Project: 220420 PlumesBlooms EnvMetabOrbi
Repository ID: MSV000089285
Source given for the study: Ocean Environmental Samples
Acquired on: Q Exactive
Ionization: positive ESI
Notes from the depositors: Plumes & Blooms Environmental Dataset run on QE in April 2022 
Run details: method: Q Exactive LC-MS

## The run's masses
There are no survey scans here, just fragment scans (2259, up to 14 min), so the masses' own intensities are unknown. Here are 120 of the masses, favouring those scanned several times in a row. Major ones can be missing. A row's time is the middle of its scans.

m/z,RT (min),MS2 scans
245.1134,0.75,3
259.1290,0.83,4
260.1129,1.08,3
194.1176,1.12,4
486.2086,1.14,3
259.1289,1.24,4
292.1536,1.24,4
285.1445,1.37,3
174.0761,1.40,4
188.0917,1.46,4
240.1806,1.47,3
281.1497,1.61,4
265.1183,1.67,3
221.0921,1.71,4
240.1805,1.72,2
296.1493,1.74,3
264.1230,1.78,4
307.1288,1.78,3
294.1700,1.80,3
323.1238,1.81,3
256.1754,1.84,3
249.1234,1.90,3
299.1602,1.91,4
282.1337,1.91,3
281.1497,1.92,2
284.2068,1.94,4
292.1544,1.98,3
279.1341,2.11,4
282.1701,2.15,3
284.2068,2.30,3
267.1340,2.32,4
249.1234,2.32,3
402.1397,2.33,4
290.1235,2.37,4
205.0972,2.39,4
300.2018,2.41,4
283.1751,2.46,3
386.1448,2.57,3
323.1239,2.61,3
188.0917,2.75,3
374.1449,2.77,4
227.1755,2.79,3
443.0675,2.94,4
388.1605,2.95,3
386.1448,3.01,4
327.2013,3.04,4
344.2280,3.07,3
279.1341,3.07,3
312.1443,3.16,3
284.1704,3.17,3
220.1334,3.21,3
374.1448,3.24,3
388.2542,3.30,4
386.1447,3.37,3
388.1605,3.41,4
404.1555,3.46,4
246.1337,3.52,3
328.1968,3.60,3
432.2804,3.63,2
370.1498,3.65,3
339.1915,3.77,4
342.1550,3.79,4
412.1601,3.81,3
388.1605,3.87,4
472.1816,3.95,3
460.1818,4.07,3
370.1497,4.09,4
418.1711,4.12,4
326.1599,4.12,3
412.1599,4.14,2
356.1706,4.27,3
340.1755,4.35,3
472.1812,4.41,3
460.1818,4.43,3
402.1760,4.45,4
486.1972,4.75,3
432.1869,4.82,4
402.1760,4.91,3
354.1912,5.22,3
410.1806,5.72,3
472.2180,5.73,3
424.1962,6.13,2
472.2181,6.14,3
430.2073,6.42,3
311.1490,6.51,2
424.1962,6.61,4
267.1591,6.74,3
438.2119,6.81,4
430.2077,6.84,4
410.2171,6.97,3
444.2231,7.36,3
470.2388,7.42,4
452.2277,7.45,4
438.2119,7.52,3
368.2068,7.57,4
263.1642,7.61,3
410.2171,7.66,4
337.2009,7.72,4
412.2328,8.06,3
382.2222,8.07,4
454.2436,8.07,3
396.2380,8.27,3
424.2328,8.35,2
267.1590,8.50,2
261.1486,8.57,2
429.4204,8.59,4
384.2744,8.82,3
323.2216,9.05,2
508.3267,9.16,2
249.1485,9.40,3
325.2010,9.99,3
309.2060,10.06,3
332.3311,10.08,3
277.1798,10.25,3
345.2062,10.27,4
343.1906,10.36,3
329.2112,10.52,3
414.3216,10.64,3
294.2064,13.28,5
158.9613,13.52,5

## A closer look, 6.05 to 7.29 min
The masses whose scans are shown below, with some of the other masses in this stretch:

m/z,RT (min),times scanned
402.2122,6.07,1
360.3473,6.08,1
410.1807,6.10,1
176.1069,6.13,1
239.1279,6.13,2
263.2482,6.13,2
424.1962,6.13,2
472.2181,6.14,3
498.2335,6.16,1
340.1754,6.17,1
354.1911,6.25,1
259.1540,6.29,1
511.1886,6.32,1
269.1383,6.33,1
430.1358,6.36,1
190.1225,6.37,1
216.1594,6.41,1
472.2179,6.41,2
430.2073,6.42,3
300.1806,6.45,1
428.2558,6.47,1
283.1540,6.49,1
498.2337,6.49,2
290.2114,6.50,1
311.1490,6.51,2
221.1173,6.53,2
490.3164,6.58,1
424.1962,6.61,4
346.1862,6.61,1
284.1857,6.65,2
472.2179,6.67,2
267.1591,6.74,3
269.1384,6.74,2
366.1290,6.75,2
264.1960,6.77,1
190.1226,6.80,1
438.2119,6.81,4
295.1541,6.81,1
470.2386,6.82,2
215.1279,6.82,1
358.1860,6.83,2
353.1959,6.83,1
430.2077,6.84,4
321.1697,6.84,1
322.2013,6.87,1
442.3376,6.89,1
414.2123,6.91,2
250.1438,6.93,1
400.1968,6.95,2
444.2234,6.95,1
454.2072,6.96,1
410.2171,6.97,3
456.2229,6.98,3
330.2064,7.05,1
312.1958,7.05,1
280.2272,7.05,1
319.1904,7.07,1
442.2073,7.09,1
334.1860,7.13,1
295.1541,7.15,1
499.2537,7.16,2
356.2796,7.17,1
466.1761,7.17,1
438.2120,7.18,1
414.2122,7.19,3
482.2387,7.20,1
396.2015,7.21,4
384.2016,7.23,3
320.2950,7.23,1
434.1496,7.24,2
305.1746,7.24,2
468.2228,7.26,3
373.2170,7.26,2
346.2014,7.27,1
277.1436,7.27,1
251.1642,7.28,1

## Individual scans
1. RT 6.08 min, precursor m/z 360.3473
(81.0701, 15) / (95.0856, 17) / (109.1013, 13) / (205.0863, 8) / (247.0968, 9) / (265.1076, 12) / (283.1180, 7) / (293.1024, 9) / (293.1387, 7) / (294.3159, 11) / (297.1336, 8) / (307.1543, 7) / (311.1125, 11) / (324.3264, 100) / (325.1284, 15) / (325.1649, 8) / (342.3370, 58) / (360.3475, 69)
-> Likely formula C21H45NO3 ([M+H]+, ion C21H46NO3+).
Assigned peaks:
- 81.0701 C6H9+
- 95.0856 C7H11+
- 109.1013 C8H13+
- 294.3159 C20H40N+
- 324.3264 C21H42NO+ (2 H2O lost)
- 342.3370 C21H44NO2+ (H2O lost)
- 360.3475 C21H46NO3+ precursor

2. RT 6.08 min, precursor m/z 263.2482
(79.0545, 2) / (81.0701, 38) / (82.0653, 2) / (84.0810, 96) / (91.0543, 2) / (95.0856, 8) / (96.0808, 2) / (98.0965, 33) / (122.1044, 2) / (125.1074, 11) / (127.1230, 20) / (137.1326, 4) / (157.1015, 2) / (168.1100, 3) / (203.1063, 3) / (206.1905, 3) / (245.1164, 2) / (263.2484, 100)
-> Ion formula C17H31N2+; adduct and structure open.
Assigned peaks:
- 81.0701 C6H9+
- 84.0810 C5H10N+
- 95.0856 C7H11+
- 98.0965 C6H12N+
- 125.1074 C7H13N2+
- 127.1230 C7H15N2+
- 263.2484 C17H31N2+ precursor

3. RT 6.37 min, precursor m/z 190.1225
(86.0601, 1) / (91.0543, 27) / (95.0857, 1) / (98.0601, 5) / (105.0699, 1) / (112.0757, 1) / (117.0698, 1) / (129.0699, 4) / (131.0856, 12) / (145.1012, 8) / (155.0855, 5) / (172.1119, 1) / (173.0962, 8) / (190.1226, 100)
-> Likely formula C12H15NO ([M+H]+, ion C12H16NO+).
Assigned peaks:
- 86.0601 C4H8NO+
- 91.0543 C7H7+ (C5H9NO lost)
- 98.0601 C5H8NO+ (C7H8 lost)
- 112.0757 C6H10NO+ (C6H6 lost)
- 129.0699 C10H9+ (C2H7NO lost)
- 131.0856 C10H11+ (C2H5NO lost)
- 145.1012 C11H13+ (CH3NO lost)
- 155.0855 C12H11+ (H2O + NH3 lost)
- 173.0962 C12H13O+ (NH3 lost)
- 190.1226 C12H16NO+ precursor

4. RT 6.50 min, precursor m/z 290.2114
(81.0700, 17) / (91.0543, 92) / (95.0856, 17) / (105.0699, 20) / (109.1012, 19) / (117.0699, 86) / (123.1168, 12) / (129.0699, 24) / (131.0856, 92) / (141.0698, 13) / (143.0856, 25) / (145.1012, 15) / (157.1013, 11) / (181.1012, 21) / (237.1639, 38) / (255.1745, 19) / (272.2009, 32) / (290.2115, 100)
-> Ion formula C18H28NO2+; adduct and structure open.
Assigned peaks:
- 81.0700 C6H9+
- 91.0543 C7H7+
- 95.0856 C7H11+
- 105.0699 C8H9+
- 109.1012 C8H13+
- 117.0699 C9H9+
- 123.1168 C9H15+
- 129.0699 C10H9+
- 131.0856 C10H11+
- 141.0698 C11H9+
- 143.0856 C11H11+
- 145.1012 C11H13+
- 157.1013 C12H13+
- 237.1639 C18H21+ (2 H2O + NH3 lost)
- 255.1745 C18H23O+ (H2O + NH3 lost)
- 272.2009 C18H26NO+ (H2O lost)
- 290.2115 C18H28NO2+ precursor

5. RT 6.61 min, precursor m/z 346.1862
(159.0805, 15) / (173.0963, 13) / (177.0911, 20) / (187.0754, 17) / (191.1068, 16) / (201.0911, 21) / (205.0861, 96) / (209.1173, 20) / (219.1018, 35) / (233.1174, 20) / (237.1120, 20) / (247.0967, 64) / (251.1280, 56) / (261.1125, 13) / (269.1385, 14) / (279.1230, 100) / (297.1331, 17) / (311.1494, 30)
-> Likely formula C16H24O7 ([M+NH4]+, ion C16H28NO7+).
Assigned peaks:
- 159.0805 C11H11O+
- 173.0963 C12H13O+
- 177.0911 C11H13O2+
- 187.0754 C12H11O2+
- 201.0911 C13H13O2+
- 209.1173 C12H17O3+
- 219.1018 C13H15O3+
- 233.1174 C14H17O3+
- 237.1120 C13H17O4+
- 247.0967 C14H15O4+
- 251.1280 C14H19O4+
- 261.1125 C15H17O4+
- 269.1385 C14H21O5+ (C2H7NO2 lost)
- 279.1230 C15H19O5+
- 297.1331 C15H21O6+
- 311.1494 C16H23O6+ (H2O + NH3 lost)

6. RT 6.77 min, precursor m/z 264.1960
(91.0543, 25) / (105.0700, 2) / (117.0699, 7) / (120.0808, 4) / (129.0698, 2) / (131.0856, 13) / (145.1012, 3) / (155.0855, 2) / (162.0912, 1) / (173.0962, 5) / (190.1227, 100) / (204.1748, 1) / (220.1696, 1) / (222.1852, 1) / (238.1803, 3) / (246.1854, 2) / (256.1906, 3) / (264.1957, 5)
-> Ion formula C16H26NO2+; adduct and structure open.
Assigned peaks:
- 91.0543 C7H7+
- 117.0699 C9H9+
- 131.0856 C10H11+
- 190.1227 C12H16NO+ (C4H10O lost)
- 264.1957 C16H26NO2+ precursor

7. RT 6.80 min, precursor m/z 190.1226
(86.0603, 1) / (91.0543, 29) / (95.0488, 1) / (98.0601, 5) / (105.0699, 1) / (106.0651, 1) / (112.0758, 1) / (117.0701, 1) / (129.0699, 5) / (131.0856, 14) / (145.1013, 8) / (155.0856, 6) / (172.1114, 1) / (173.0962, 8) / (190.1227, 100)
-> Ion formula C12H16NO+; adduct and structure open.
Assigned peaks:
- 86.0603 C4H8NO+
- 91.0543 C7H7+ (C5H9NO lost)
- 98.0601 C5H8NO+ (C7H8 lost)
- 129.0699 C10H9+ (C2H7NO lost)
- 131.0856 C10H11+ (C2H5NO lost)
- 145.1013 C11H13+ (CH3NO lost)
- 155.0856 C12H11+ (H2O + NH3 lost)
- 173.0962 C12H13O+ (NH3 lost)
- 190.1227 C12H16NO+ precursor

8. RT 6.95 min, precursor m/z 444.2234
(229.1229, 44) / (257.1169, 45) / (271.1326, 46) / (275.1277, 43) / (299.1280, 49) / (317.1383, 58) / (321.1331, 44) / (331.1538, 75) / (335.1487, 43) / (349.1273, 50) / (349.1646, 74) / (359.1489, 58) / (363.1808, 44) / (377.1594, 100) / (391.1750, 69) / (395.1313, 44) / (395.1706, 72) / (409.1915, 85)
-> Likely formula C21H30O9 ([M+NH4]+, ion C21H34NO9+).
Assigned peaks:
- 229.1229 C15H17O2+
- 299.1280 C18H19O4+
- 317.1383 C18H21O5+
- 331.1538 C19H23O5+
- 335.1487 C18H23O6+
- 349.1273 C18H21O7+
- 349.1646 C19H25O6+
- 359.1489 C20H23O6+
- 363.1808 C20H27O6+
- 377.1594 C20H25O7+
- 391.1750 C21H27O7+ (2 H2O + NH3 lost)
- 395.1706 C20H27O8+

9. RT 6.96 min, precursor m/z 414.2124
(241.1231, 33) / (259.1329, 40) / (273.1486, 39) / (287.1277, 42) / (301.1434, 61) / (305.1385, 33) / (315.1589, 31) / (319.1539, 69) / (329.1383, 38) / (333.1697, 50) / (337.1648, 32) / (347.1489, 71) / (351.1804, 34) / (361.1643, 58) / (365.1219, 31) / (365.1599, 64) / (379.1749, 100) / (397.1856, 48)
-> Likely formula C20H28O8 ([M+NH4]+, ion C20H32NO8+).
Assigned peaks:
- 273.1486 C17H21O3+
- 287.1277 C17H19O4+
- 301.1434 C18H21O4+
- 305.1385 C17H21O5+
- 315.1589 C19H23O4+
- 319.1539 C18H23O5+
- 329.1383 C19H21O5+
- 333.1697 C19H25O5+
- 337.1648 C18H25O6+ (C2H7NO2 lost)
- 347.1489 C19H23O6+
- 351.1804 C19H27O6+ (CH5NO2 lost)
- 361.1643 C20H25O6+ (2 H2O + NH3 lost)
- 365.1599 C19H25O7+
- 379.1749 C20H27O7+ (H2O + NH3 lost)
- 397.1856 C20H29O8+ (NH3 lost)

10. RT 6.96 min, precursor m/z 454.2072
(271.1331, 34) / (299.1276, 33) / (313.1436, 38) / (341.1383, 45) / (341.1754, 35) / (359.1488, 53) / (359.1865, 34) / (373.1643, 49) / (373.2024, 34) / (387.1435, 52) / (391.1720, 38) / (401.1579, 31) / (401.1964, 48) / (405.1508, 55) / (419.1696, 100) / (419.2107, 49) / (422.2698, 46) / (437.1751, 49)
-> Likely formula C22H28O9 ([M+NH4]+, ion C22H32NO9+).
Assigned peaks:
- 271.1331 C17H19O3+
- 313.1436 C19H21O4+
- 341.1383 C20H21O5+
- 341.1754 C21H25O4+
- 359.1488 C20H23O6+
- 359.1865 C21H27O5+ (CH5NO4 lost)
- 373.1643 C21H25O6+
- 387.1435 C21H23O7+
- 419.1696 C22H27O8+ (H2O + NH3 lost)

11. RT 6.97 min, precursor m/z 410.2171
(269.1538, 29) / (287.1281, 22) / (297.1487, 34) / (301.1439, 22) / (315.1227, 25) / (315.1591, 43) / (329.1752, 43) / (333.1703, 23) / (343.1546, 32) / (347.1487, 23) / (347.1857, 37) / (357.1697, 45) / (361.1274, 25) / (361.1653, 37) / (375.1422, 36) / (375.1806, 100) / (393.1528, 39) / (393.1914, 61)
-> Likely formula C21H28O7 ([M+NH4]+, ion C21H32NO7+).
Assigned peaks:
- 269.1538 C18H21O2+
- 297.1487 C19H21O3+
- 301.1439 C18H21O4+
- 315.1227 C18H19O5+
- 315.1591 C19H23O4+
- 329.1752 C20H25O4+
- 333.1703 C19H25O5+ (C2H7NO2 lost)
- 343.1546 C20H23O5+
- 347.1487 C19H23O6+
- 347.1857 C20H27O5+ (CH5NO2 lost)
- 357.1697 C21H25O5+ (2 H2O + NH3 lost)
- 361.1653 C20H25O6+
- 375.1806 C21H27O6+ (H2O + NH3 lost)
- 393.1914 C21H29O7+ (NH3 lost)

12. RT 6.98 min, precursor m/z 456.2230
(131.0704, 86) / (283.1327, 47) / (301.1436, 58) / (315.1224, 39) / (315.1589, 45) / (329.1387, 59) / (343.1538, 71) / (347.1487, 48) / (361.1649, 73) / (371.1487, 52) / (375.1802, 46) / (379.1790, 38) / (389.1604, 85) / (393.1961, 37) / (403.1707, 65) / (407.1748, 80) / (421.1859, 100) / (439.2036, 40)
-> Likely formula C22H30O9 ([M+NH4]+, ion C22H34NO9+).
Assigned peaks:
- 131.0704 C6H11O3+
- 315.1589 C19H23O4+
- 329.1387 C19H21O5+
- 343.1538 C20H23O5+
- 347.1487 C19H23O6+
- 361.1649 C20H25O6+
- 371.1487 C21H23O6+
- 375.1802 C21H27O6+
- 389.1604 C21H25O7+
- 421.1859 C22H29O8+ (H2O + NH3 lost)

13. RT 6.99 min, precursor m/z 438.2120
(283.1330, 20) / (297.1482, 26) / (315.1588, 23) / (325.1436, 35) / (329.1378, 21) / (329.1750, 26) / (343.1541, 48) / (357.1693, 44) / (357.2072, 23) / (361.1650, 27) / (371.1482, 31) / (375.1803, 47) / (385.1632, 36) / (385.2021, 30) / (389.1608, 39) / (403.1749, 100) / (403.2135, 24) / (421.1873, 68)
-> Likely formula C22H28O8 ([M+NH4]+, ion C22H32NO8+). Class: Prenol lipids.
Assigned peaks:
- 297.1482 C19H21O3+
- 315.1588 C19H23O4+
- 325.1436 C20H21O4+
- 329.1378 C19H21O5+
- 329.1750 C20H25O4+
- 343.1541 C20H23O5+
- 357.1693 C21H25O5+
- 361.1650 C20H25O6+ (C2H7NO2 lost)
- 371.1482 C21H23O6+
- 375.1803 C21H27O6+ (CH5NO2 lost)
- 389.1608 C21H25O7+
- 403.1749 C22H27O7+ (H2O + NH3 lost)

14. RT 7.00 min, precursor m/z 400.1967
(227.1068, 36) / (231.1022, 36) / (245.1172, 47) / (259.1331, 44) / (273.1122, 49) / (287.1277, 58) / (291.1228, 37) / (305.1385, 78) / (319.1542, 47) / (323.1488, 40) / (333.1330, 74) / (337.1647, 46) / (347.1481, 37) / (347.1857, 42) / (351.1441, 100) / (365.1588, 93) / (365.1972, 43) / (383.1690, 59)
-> Likely formula C19H26O8 ([M+NH4]+, ion C19H30NO8+).
Assigned peaks:
- 259.1331 C16H19O3+
- 273.1122 C16H17O4+
- 287.1277 C17H19O4+
- 291.1228 C16H19O5+
- 305.1385 C17H21O5+
- 319.1542 C18H23O5+
- 323.1488 C17H23O6+ (C2H7NO2 lost)
- 333.1330 C18H21O6+
- 337.1647 C18H25O6+ (CH5NO2 lost)
- 347.1481 C19H23O6+ (2 H2O + NH3 lost)
- 351.1441 C18H23O7+
- 365.1588 C19H25O7+ (H2O + NH3 lost)

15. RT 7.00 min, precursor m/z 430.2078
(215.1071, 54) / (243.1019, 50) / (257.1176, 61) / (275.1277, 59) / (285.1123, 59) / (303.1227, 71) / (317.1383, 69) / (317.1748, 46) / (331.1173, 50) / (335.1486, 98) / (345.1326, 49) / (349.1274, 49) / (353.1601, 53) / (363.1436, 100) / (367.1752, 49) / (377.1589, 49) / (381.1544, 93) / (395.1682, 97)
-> Likely formula C20H28O9 ([M+NH4]+, ion C20H32NO9+).
Assigned peaks:
- 215.1071 C14H15O2+
- 285.1123 C17H17O4+
- 303.1227 C17H19O5+
- 317.1383 C18H21O5+
- 317.1748 C19H25O4+
- 331.1173 C18H19O6+
- 335.1486 C18H23O6+
- 345.1326 C19H21O6+
- 349.1274 C18H21O7+
- 353.1601 C18H25O7+ (C2H7NO2 lost)
- 363.1436 C19H23O7+
- 367.1752 C19H27O7+ (CH5NO2 lost)
- 377.1589 C20H25O7+ (2 H2O + NH3 lost)
- 381.1544 C19H25O8+

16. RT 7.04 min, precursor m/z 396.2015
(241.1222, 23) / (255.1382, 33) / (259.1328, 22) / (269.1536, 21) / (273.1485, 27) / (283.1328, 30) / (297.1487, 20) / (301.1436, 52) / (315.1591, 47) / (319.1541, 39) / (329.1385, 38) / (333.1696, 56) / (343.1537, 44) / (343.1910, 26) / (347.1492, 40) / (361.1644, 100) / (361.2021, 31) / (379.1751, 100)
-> Likely formula C20H26O7 ([M+NH4]+, ion C20H30NO7+).
Assigned peaks:
- 255.1382 C17H19O2+
- 259.1328 C16H19O3+
- 269.1536 C18H21O2+
- 273.1485 C17H21O3+
- 283.1328 C18H19O3+
- 297.1487 C19H21O3+
- 301.1436 C18H21O4+
- 315.1591 C19H23O4+
- 319.1541 C18H23O5+ (C2H7NO2 lost)
- 329.1385 C19H21O5+
- 333.1696 C19H25O5+ (CH5NO2 lost)
- 343.1537 C20H23O5+ (2 H2O + NH3 lost)
- 347.1492 C19H23O6+
- 361.1644 C20H25O6+ (H2O + NH3 lost)
- 379.1751 C20H27O7+ (NH3 lost)

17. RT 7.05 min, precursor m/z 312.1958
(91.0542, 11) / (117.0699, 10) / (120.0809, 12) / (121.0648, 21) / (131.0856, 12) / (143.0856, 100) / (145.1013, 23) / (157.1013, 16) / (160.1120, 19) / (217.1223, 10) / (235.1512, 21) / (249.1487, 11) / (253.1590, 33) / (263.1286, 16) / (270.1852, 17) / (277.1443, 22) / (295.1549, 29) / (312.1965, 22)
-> Ion formula C20H26NO2+; adduct and structure open. This ion alone may not settle the call.
Assigned peaks:
- 91.0542 C7H7+
- 117.0699 C9H9+
- 120.0809 C8H10N+
- 121.0648 C8H9O+
- 131.0856 C10H11+
- 143.0856 C11H11+
- 145.1013 C11H13+
- 157.1013 C12H13+
- 160.1120 C11H14N+
- 217.1223 C14H17O2+ (C6H9N lost)
- 253.1590 C18H21O+ (C2H5NO lost)
- 270.1852 C18H24NO+ (C2H2O lost)
- 312.1965 C20H26NO2+ precursor

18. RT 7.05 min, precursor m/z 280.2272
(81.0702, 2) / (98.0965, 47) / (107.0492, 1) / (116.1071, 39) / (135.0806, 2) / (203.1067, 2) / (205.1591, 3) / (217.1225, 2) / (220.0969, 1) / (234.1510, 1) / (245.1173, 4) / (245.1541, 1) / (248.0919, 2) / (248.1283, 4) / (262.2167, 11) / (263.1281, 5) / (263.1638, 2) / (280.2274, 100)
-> Likely formula C17H29NO2 ([M+H]+, ion C17H30NO2+). Class: Benzene and substituted derivatives.
Assigned peaks:
- 81.0702 C6H9+
- 98.0965 C6H12N+
- 116.1071 C6H14NO+
- 205.1591 C14H21O+ (C3H9NO lost)
- 262.2167 C17H28NO+ (H2O lost)
- 280.2274 C17H30NO2+ precursor

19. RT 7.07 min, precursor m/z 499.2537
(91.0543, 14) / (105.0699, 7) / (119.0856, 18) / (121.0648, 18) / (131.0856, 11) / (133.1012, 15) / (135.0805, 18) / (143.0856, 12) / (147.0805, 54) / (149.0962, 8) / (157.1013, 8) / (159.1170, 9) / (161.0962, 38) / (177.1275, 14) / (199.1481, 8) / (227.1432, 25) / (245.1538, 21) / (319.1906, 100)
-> Likely formula C25H38O10 ([M+H]+, ion C25H39O10+).
Assigned peaks:
- 91.0543 C7H7+
- 105.0699 C8H9+
- 119.0856 C9H11+
- 121.0648 C8H9O+
- 131.0856 C10H11+
- 133.1012 C10H13+
- 135.0805 C9H11O+
- 143.0856 C11H11+
- 147.0805 C10H11O+
- 149.0962 C10H13O+
- 157.1013 C12H13+
- 159.1170 C12H15+
- 161.0962 C11H13O+
- 177.1275 C12H17O+
- 199.1481 C15H19+
- 227.1432 C16H19O+
- 245.1538 C16H21O2+
- 319.1906 C19H27O4+

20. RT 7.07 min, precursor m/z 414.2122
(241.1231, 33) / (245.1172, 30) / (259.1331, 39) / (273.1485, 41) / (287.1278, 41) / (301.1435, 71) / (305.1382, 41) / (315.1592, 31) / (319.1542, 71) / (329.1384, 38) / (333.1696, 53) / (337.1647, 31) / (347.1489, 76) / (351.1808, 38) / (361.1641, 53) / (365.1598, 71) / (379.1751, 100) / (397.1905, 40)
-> Likely formula C20H28O8 ([M+NH4]+, ion C20H32NO8+).
Assigned peaks:
- 273.1485 C17H21O3+
- 287.1278 C17H19O4+
- 301.1435 C18H21O4+
- 305.1382 C17H21O5+
- 315.1592 C19H23O4+
- 319.1542 C18H23O5+
- 329.1384 C19H21O5+
- 333.1696 C19H25O5+
- 337.1647 C18H25O6+ (C2H7NO2 lost)
- 347.1489 C19H23O6+
- 351.1808 C19H27O6+ (CH5NO2 lost)
- 361.1641 C20H25O6+ (2 H2O + NH3 lost)
- 365.1598 C19H25O7+
- 379.1751 C20H27O7+ (H2O + NH3 lost)

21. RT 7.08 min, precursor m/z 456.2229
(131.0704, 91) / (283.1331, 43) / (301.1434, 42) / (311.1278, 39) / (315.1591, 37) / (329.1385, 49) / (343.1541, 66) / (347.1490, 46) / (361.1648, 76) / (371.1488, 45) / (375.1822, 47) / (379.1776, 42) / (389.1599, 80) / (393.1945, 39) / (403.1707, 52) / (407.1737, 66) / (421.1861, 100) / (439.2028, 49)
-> Likely formula C22H30O9 ([M+NH4]+, ion C22H34NO9+).
Assigned peaks:
- 131.0704 C6H11O3+
- 311.1278 C19H19O4+
- 315.1591 C19H23O4+
- 329.1385 C19H21O5+
- 343.1541 C20H23O5+
- 347.1490 C19H23O6+
- 361.1648 C20H25O6+
- 371.1488 C21H23O6+
- 389.1599 C21H25O7+
- 421.1861 C22H29O8+ (H2O + NH3 lost)

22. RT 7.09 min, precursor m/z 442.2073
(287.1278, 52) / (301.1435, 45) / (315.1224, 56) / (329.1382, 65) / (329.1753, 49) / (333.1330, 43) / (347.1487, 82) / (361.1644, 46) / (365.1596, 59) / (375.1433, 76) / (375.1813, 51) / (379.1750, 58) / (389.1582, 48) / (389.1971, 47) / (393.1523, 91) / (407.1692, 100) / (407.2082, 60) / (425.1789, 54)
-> Likely formula C21H28O9 ([M+NH4]+, ion C21H32NO9+).
Assigned peaks:
- 301.1435 C18H21O4+
- 315.1224 C18H19O5+
- 329.1382 C19H21O5+
- 329.1753 C20H25O4+
- 333.1330 C18H21O6+
- 347.1487 C19H23O6+
- 361.1644 C20H25O6+
- 365.1596 C19H25O7+ (C2H7NO2 lost)
- 375.1433 C20H23O7+
- 379.1750 C20H27O7+ (CH5NO2 lost)
- 407.1692 C21H27O8+ (H2O + NH3 lost)

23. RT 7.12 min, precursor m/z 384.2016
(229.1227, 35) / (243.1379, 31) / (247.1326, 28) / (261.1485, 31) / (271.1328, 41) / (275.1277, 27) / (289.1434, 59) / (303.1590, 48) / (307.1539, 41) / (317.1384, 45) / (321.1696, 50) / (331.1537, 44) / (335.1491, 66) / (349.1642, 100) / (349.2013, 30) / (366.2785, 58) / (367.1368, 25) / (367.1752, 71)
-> Likely formula C19H26O7 ([M+NH4]+, ion C19H30NO7+).
Assigned peaks:
- 243.1379 C16H19O2+
- 247.1326 C15H19O3+
- 261.1485 C16H21O3+
- 271.1328 C17H19O3+
- 275.1277 C16H19O4+
- 289.1434 C17H21O4+
- 303.1590 C18H23O4+
- 307.1539 C17H23O5+ (C2H7NO2 lost)
- 317.1384 C18H21O5+
- 321.1696 C18H25O5+ (CH5NO2 lost)
- 331.1537 C19H23O5+ (2 H2O + NH3 lost)
- 335.1491 C18H23O6+
- 349.1642 C19H25O6+ (H2O + NH3 lost)
- 367.1752 C19H27O7+ (NH3 lost)

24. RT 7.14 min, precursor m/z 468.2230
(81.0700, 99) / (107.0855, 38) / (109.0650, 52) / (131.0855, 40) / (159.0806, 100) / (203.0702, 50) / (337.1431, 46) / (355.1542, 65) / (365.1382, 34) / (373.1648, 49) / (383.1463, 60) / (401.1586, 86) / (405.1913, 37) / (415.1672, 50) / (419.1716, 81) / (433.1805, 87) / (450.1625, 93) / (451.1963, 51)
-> Ion formula C23H34NO9+; adduct and structure open.
Assigned peaks:
- 81.0700 C6H9+
- 107.0855 C8H11+
- 109.0650 C7H9O+
- 131.0855 C10H11+
- 159.0806 C11H11O+
- 203.0702 C12H11O3+
- 337.1431 C21H21O4+
- 355.1542 C21H23O5+
- 365.1382 C22H21O5+
- 373.1648 C21H25O6+
- 401.1586 C22H25O7+
- 405.1913 C22H29O7+ (CH5NO2 lost)
- 451.1963 C23H31O9+ (NH3 lost)

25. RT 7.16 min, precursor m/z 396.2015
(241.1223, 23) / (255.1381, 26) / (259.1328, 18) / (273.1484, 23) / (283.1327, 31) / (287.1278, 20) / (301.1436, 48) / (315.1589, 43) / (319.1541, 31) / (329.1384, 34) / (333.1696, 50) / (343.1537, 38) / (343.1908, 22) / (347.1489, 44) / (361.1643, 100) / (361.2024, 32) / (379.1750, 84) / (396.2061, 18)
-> Likely formula C20H26O7 ([M+NH4]+, ion C20H30NO7+).
Assigned peaks:
- 255.1381 C17H19O2+
- 259.1328 C16H19O3+
- 273.1484 C17H21O3+
- 283.1327 C18H19O3+
- 287.1278 C17H19O4+
- 301.1436 C18H21O4+
- 315.1589 C19H23O4+
- 319.1541 C18H23O5+ (C2H7NO2 lost)
- 329.1384 C19H21O5+
- 333.1696 C19H25O5+ (CH5NO2 lost)
- 343.1537 C20H23O5+ (2 H2O + NH3 lost)
- 347.1489 C19H23O6+
- 361.1643 C20H25O6+ (H2O + NH3 lost)
- 379.1750 C20H27O7+ (NH3 lost)
- 396.2061 C20H30NO7+ precursor

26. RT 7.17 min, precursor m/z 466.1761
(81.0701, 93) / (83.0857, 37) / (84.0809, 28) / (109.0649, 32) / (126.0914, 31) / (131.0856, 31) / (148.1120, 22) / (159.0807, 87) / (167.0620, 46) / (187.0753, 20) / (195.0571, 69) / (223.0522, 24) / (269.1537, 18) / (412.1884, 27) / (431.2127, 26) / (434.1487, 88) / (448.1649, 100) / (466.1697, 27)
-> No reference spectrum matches. Formula: undetermined. Mass differences fit H2O to 448.1649. Low-mass fragments fit 148.1120 C10H14N+, 131.0856 C10H11+, 126.0914 C7H12NO+, 109.0649 C7H9O+, 84.0809 C5H10N+, 83.0857 C6H11+, 81.0701 C6H9+. Commonly read as 84.0809 (lysine or pipecolate immonium), though other structures fit.

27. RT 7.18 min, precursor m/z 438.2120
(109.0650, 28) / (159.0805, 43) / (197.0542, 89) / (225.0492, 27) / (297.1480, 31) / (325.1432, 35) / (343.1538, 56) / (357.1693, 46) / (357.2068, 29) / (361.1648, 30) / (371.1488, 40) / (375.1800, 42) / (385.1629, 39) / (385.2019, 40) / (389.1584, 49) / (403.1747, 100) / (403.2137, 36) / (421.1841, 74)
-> Likely formula C22H28O8 ([M+NH4]+, ion C22H32NO8+). Class: Prenol lipids.
Assigned peaks:
- 109.0650 C7H9O+
- 159.0805 C11H11O+
- 297.1480 C19H21O3+
- 325.1432 C20H21O4+
- 343.1538 C20H23O5+
- 357.1693 C21H25O5+
- 361.1648 C20H25O6+ (C2H7NO2 lost)
- 371.1488 C21H23O6+
- 375.1800 C21H27O6+ (CH5NO2 lost)
- 403.1747 C22H27O7+ (H2O + NH3 lost)

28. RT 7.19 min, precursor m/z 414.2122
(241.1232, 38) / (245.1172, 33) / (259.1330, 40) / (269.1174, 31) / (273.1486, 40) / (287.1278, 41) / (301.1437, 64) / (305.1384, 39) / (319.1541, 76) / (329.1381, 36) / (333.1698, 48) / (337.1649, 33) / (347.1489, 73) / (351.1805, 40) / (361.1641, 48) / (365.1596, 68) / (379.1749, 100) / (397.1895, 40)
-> Likely formula C20H28O8 ([M+NH4]+, ion C20H32NO8+).
Assigned peaks:
- 269.1174 C17H17O3+
- 273.1486 C17H21O3+
- 287.1278 C17H19O4+
- 301.1437 C18H21O4+
- 305.1384 C17H21O5+
- 319.1541 C18H23O5+
- 329.1381 C19H21O5+
- 333.1698 C19H25O5+
- 337.1649 C18H25O6+ (C2H7NO2 lost)
- 347.1489 C19H23O6+
- 351.1805 C19H27O6+ (CH5NO2 lost)
- 361.1641 C20H25O6+ (2 H2O + NH3 lost)
- 365.1596 C19H25O7+
- 379.1749 C20H27O7+ (H2O + NH3 lost)

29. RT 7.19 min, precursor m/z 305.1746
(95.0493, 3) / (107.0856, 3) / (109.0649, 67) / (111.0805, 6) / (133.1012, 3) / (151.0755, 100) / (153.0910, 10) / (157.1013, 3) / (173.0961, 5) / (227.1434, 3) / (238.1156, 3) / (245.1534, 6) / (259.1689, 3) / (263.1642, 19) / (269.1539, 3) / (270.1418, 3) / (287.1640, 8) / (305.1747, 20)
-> Ion formula C18H25O4+; adduct and structure open.
Assigned peaks:
- 109.0649 C7H9O+
- 111.0805 C7H11O+
- 151.0755 C9H11O2+
- 153.0910 C9H13O2+
- 173.0961 C12H13O+
- 245.1534 C16H21O2+ (C2H4O2 lost)
- 263.1642 C16H23O3+ (C2H2O lost)
- 287.1640 C18H23O3+ (H2O lost)
- 305.1747 C18H25O4+ precursor

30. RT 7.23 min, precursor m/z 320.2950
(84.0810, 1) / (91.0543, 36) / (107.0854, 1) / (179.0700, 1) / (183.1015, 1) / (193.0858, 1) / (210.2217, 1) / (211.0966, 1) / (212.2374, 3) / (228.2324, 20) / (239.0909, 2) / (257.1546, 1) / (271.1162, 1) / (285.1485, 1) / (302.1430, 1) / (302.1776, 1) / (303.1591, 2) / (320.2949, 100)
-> Ion formula C21H38NO+; adduct and structure open.
Assigned peaks:
- 91.0543 C7H7+
- 212.2374 C14H30N+
- 228.2324 C14H30NO+ (C7H8 lost)
- 320.2949 C21H38NO+ precursor
Ranked candidates for C21H38NO [M]+:
- 0.18 benzyl-(2-hydroxydodecyl)-dimethylazanium, CCCCCCCCCCC(O)C[N+](C)(C)Cc1ccccc1
- 0.12 benzyl-(12-hydroxydodecyl)-dimethylazanium, C[N+](C)(CCCCCCCCCCCCO)Cc1ccccc1
- 0.05 benzyl-(11-hydroxydodecyl)-dimethylazanium, CC(O)CCCCCCCCCC[N+](C)(C)Cc1ccccc1
- 0.65 none of these

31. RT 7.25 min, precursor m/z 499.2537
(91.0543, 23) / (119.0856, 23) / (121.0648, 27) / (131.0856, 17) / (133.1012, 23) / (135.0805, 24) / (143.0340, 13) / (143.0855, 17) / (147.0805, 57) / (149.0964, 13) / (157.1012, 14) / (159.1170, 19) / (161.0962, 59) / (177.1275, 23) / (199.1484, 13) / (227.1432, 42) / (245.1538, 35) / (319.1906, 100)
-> Likely formula C25H38O10 ([M+H]+, ion C25H39O10+).
Assigned peaks:
- 91.0543 C7H7+
- 119.0856 C9H11+
- 121.0648 C8H9O+
- 131.0856 C10H11+
- 133.1012 C10H13+
- 135.0805 C9H11O+
- 143.0340 C6H7O4+
- 143.0855 C11H11+
- 147.0805 C10H11O+
- 149.0964 C10H13O+
- 157.1012 C12H13+
- 159.1170 C12H15+
- 161.0962 C11H13O+
- 177.1275 C12H17O+
- 199.1484 C15H19+
- 227.1432 C16H19O+
- 245.1538 C16H21O2+
- 319.1906 C19H27O4+

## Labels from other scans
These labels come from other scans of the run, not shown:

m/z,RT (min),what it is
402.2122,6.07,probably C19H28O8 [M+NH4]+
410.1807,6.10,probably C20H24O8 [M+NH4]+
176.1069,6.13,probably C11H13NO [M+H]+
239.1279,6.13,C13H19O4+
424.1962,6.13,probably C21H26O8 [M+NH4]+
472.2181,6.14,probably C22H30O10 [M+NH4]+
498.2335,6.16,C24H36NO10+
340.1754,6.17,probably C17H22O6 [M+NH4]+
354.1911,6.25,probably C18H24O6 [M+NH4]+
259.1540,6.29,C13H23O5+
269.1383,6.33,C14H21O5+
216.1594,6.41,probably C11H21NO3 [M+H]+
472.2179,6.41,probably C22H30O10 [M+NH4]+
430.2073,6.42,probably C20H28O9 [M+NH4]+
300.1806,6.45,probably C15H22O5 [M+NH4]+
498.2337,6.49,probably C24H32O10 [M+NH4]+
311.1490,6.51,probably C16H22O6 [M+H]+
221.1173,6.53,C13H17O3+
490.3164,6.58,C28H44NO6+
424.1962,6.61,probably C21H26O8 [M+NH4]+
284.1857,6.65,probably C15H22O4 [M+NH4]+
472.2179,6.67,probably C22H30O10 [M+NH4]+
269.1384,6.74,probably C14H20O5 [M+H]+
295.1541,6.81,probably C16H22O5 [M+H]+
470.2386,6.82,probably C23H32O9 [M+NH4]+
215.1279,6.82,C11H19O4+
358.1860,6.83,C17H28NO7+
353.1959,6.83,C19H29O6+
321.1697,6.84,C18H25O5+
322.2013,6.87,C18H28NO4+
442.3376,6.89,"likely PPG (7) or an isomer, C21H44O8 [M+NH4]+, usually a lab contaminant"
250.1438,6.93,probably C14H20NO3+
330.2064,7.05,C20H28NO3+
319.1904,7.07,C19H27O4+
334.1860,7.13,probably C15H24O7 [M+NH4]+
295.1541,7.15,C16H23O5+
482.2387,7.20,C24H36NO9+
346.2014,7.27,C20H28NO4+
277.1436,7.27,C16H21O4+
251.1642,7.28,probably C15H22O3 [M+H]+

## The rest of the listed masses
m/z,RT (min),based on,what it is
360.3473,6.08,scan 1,probably C21H45NO3 [M+H]+
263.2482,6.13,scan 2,C17H31N2+
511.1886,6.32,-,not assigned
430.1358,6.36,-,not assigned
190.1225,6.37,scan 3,probably C12H15NO [M+H]+
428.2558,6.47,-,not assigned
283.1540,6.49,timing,probably [M+H]+ of the molecule that gives 300.1806 (C15H22O5)
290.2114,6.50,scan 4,C18H28NO2+
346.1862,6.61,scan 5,probably C16H24O7 [M+NH4]+
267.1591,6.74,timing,probably [M+H]+ of the molecule that gives 284.1857 (C15H22O4)
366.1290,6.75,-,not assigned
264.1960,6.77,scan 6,C16H26NO2+
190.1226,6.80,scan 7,C12H16NO+
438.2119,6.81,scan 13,probably C22H28O8 [M+NH4]+
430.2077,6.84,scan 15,probably C20H28O9 [M+NH4]+
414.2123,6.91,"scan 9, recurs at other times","probably C20H28O8 [M+NH4]+ (perhaps background, or a peak's tail)"
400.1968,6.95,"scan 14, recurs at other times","probably C19H26O8 [M+NH4]+ (perhaps background, or a peak's tail)"
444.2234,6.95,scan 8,probably C21H30O9 [M+NH4]+
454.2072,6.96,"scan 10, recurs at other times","probably C22H28O9 [M+NH4]+ (perhaps background, or a peak's tail)"
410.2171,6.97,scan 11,probably C21H28O7 [M+NH4]+
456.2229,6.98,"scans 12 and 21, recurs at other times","probably C22H30O9 [M+NH4]+ (perhaps background, or a peak's tail)"
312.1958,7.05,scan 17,probably C20H26NO2+
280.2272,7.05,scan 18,probably C17H29NO2 [M+H]+
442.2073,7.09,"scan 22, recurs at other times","probably C21H28O9 [M+NH4]+ (perhaps background, or a peak's tail)"
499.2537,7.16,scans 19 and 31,probably C25H38O10 [M+H]+
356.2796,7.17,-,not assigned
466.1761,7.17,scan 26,not assigned
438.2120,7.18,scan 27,probably C22H28O8 [M+NH4]+
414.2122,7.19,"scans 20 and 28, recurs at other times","probably C20H28O8 [M+NH4]+ (perhaps background, or a peak's tail)"
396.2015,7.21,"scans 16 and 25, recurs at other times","probably C20H26O7 [M+NH4]+ (perhaps background, or a peak's tail)"
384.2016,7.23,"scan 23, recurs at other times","probably C19H26O7 [M+NH4]+ (perhaps background, or a peak's tail)"
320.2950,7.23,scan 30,C21H38NO+
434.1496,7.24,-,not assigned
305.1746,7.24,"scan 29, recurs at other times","C18H25O4+ (perhaps background, or a peak's tail)"
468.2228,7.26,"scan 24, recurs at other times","C23H34NO9+ (perhaps background, or a peak's tail)"
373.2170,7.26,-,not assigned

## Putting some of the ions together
- At 6.45 min, 2 masses probably come from one molecule, C15H22O5: 300.1806 [M+NH4]+ and 283.1540 [M+H]+.
- At 6.65 min, 2 masses probably come from one molecule, C15H22O4: 284.1857 [M+NH4]+ and 267.1591 [M+H]+.